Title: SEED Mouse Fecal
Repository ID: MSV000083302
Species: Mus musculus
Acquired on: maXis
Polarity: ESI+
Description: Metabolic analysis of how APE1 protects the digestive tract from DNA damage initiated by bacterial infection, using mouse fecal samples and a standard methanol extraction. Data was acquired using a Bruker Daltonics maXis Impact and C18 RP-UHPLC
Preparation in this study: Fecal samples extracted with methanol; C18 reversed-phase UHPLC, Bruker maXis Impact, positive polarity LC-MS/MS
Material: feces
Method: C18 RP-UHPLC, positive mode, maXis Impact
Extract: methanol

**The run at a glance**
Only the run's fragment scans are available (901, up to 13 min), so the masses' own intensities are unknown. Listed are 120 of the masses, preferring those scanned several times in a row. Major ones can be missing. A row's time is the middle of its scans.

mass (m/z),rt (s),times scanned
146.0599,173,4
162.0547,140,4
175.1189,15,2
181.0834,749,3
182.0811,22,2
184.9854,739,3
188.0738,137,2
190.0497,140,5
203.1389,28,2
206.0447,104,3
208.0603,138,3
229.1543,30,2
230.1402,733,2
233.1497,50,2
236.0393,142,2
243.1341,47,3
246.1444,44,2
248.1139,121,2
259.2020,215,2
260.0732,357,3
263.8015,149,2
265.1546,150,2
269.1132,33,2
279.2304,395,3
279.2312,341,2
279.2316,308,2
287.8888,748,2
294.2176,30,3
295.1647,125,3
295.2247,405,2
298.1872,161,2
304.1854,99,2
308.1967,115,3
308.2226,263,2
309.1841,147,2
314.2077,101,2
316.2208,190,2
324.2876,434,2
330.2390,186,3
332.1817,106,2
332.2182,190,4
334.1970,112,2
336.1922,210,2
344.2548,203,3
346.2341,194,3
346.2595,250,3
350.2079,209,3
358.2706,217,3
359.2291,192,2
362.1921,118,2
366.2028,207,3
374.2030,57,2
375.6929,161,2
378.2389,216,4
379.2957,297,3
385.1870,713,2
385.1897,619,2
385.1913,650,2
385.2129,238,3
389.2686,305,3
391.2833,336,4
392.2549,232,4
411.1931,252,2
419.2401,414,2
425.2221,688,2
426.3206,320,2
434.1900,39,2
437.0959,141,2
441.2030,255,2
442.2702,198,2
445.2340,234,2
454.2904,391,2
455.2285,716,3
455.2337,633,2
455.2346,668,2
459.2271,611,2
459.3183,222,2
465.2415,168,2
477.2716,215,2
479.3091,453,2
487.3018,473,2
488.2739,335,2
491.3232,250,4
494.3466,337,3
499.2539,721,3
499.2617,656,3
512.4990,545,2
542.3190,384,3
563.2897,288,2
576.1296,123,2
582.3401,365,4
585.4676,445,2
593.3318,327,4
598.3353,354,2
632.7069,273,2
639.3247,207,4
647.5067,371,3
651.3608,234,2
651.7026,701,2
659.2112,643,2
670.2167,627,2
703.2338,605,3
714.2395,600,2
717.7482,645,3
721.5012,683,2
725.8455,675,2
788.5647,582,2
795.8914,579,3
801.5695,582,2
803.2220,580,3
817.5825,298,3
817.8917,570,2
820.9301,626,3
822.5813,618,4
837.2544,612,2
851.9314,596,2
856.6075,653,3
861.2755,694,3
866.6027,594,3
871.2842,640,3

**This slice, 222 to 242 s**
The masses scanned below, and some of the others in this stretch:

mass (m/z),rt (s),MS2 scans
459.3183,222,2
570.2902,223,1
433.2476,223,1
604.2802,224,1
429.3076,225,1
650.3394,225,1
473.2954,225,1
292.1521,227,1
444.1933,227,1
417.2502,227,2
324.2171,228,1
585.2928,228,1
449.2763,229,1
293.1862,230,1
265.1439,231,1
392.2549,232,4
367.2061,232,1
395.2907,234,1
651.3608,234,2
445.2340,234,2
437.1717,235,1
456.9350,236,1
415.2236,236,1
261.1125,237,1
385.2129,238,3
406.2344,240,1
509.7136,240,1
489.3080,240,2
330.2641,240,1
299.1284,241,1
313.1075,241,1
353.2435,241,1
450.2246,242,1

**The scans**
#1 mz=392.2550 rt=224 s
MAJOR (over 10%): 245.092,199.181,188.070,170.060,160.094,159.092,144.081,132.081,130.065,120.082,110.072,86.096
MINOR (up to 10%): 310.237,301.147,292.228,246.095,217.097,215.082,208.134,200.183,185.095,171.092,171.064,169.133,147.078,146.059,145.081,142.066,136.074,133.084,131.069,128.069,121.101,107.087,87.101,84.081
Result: Likely formula C21H33N3O4 ([M+H]+, ion C21H34N3O4+). A better scan would help confirm this. (p = 0.85).
Candidates for C21H33N3O4 [M+H]+, with the chance of each:
Leu-Phe-Leu, CC(C)CC(N)C(=O)NC(Cc1ccccc1)C(=O)NC(CC(C)C)C(=O)O: 8%
Leu-Leu-Phe, CC(C)CC(N)C(=O)NC(CC(C)C)C(=O)NC(Cc1ccccc1)C(=O)O: 4%
other: 88%

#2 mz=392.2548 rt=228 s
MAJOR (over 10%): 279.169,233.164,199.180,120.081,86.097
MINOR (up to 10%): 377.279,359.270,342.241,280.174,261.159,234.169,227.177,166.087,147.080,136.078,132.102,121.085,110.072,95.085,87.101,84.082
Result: Likely formula C21H33N3O4 ([M+H]+, ion C21H34N3O4+). (p = 0.95).
Candidates for C21H33N3O4 [M+H]+, with the chance of each:
Leu-Leu-Phe, CC(C)CC(N)C(=O)NC(CC(C)C)C(=O)NC(Cc1ccccc1)C(=O)O: 14%
Ile-Leu-Phe, CCC(C)C(N)C(=O)NC(CC(C)C)C(=O)NC(Cc1ccccc1)C(=O)O: 5%
Ile-Ile-Phe, CCC(C)C(N)C(=O)NC(C(=O)NC(Cc1ccccc1)C(=O)O)C(C)CC: 4%
Leu-Ile-Phe, CCC(C)C(NC(=O)C(N)CC(C)C)C(=O)NC(Cc1ccccc1)C(=O)O: 3%
other: 74%

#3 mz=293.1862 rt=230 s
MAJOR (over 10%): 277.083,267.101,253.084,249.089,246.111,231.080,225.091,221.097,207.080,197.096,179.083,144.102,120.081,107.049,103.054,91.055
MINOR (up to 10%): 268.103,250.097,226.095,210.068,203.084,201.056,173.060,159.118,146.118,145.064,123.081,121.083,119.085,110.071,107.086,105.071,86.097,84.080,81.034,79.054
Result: Ion formula C16H25N2O3+; adduct and structure open. A better scan would help confirm this. Some main peaks are unassigned, so the spectrum may be mixed.

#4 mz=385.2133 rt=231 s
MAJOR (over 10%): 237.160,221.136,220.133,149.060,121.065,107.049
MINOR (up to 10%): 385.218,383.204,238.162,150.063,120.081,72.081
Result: Ion formula C22H29N2O4+; adduct and structure open. A better scan would help confirm this. (p = 0.96)

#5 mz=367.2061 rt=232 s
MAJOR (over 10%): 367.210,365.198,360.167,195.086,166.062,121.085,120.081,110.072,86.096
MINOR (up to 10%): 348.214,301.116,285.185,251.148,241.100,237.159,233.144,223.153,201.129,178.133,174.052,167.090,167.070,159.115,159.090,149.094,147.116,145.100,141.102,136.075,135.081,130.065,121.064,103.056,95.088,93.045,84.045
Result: By mass alone: 86.096 C5H12N+, 84.045 C4H6NO+. Possible markers: 86.096 (leucine or isoleucine immonium).

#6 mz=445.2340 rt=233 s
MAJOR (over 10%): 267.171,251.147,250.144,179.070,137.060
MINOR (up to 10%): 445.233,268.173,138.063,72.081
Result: Tentatively JBIR-94, COc1cc(CCC(=O)NCCCCNC(=O)CCc2ccc(O)c(OC)c2)ccc1O (C24H32N2O6, [M+H]+). (p = 0.69).
Candidates for C24H32N2O6 [M+H]+, with the chance of each:
JBIR-94, COc1cc(CCC(=O)NCCCCNC(=O)CCc2ccc(O)c(OC)c2)ccc1O: 69%
other: 31%

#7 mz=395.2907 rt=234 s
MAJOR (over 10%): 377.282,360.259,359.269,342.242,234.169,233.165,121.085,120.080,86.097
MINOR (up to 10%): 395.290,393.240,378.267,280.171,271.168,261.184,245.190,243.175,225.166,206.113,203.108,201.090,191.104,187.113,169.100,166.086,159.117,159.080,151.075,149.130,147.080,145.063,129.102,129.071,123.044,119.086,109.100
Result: Tentative composition C22H39N2O4+. (p = 0.52)

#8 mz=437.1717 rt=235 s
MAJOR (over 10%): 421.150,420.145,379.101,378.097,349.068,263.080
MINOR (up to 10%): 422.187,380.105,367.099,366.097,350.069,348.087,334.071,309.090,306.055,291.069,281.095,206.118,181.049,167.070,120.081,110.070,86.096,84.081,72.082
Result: Ranked ion formulas (unconfirmed): C24H25N2O6+ 0.33. Precursor loses NH3 to 420.145, C3H9N to 378.097. By mass alone: 86.096 C5H12N+.

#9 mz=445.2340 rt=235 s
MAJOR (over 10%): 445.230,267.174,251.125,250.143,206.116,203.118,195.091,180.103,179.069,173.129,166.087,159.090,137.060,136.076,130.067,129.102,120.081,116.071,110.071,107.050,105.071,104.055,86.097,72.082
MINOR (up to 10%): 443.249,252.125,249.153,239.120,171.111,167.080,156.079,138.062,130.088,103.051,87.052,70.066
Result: Tentatively JBIR-94, COc1cc(CCC(=O)NCCCCNC(=O)CCc2ccc(O)c(OC)c2)ccc1O (C24H32N2O6, [M+H]+). (p = 0.54). Class: Phenols. A better scan would help confirm this.
Candidates for C24H32N2O6 [M+H]+, with the chance of each:
JBIR-94, COc1cc(CCC(=O)NCCCCNC(=O)CCc2ccc(O)c(OC)c2)ccc1O: 54%
other: 46%

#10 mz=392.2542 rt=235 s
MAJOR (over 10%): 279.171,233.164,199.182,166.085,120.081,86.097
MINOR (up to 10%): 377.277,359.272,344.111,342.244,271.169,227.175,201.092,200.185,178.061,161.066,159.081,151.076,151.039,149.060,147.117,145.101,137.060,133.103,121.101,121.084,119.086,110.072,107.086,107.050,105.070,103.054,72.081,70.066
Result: Likely formula C21H33N3O4 ([M+H]+, ion C21H34N3O4+). (p = 0.97)

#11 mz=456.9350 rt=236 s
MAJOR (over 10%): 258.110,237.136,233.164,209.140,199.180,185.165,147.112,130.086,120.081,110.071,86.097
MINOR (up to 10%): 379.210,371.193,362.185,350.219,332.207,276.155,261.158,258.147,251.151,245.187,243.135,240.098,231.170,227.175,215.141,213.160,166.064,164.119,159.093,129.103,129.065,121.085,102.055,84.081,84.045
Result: By mass alone: 102.055 C4H8NO2+, 86.097 C5H12N+, 84.081 C5H10N+, 84.045 C4H6NO+. Possible markers: 86.097 (leucine or isoleucine immonium).

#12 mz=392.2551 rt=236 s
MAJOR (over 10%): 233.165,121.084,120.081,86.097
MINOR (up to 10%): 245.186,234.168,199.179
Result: [M+H]+ of C21H33N3O4; a weak lead is Phe-Ile-Leu, CCC(C)C(NC(=O)C(N)Cc1ccccc1)C(=O)NC(CC(C)C)C(=O)O or something close to it. (p = 0.52)

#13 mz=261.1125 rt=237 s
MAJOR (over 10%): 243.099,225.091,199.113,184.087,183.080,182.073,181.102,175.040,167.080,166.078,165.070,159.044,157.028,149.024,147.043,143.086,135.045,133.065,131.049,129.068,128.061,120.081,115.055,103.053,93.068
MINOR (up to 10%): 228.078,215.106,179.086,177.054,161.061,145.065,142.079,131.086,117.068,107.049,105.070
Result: Precursor ion composition C15H17O4+; no structure assigned.

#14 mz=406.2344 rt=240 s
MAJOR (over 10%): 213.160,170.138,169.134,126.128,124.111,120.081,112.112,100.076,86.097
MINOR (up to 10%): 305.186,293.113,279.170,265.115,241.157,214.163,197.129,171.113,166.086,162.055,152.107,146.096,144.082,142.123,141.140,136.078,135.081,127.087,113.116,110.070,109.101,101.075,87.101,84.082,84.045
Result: Likely formula C21H31N3O5 ([M+H]+, ion C21H32N3O5+). A better scan would help confirm this. (p = 0.87)

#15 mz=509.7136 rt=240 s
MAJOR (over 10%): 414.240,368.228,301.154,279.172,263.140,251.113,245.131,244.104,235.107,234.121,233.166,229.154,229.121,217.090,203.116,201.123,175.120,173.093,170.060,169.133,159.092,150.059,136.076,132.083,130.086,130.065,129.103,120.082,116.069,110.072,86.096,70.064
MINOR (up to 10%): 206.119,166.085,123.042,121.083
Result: By mass alone: 116.069 C5H10NO2+, 86.096 C5H12N+, 70.064 C4H8N+. Possible markers: 86.096 (leucine or isoleucine immonium).

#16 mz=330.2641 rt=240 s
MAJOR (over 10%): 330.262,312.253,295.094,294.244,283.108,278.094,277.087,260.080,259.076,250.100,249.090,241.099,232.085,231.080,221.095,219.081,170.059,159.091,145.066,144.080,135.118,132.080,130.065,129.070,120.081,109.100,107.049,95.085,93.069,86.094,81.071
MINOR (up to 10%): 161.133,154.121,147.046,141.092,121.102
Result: Tentative composition C18H36NO4+. Some main peaks are unassigned, so the spectrum may be mixed.

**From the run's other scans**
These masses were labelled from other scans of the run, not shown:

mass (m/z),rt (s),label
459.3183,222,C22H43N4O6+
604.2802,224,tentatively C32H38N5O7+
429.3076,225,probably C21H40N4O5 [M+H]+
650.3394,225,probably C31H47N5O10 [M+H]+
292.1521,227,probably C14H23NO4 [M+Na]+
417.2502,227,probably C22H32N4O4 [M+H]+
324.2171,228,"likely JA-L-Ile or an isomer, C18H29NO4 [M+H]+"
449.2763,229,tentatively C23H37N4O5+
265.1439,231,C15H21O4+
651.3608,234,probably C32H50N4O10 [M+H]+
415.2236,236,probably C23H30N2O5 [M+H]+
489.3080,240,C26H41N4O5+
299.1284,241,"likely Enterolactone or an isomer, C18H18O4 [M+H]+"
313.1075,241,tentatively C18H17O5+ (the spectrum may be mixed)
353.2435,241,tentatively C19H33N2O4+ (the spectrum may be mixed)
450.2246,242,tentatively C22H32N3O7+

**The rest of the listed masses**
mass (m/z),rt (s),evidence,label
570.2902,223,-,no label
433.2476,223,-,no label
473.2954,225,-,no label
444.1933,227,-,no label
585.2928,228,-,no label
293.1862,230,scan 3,probably C16H25N2O3+ (the spectrum may be mixed)
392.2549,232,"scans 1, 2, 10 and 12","tentatively Phe-Ile-Leu or an isomer, C21H33N3O4 [M+H]+"
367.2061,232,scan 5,no label
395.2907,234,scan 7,tentatively C22H39N2O4+
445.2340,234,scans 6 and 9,"tentatively JBIR-94, C24H32N2O6 [M+H]+"
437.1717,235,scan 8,no label
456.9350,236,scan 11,no label
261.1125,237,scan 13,C15H17O4+
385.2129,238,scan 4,probably C22H29N2O4+
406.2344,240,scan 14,probably C21H31N3O5 [M+H]+
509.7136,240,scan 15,no label
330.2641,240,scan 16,tentatively C18H36NO4+ (the spectrum may be mixed)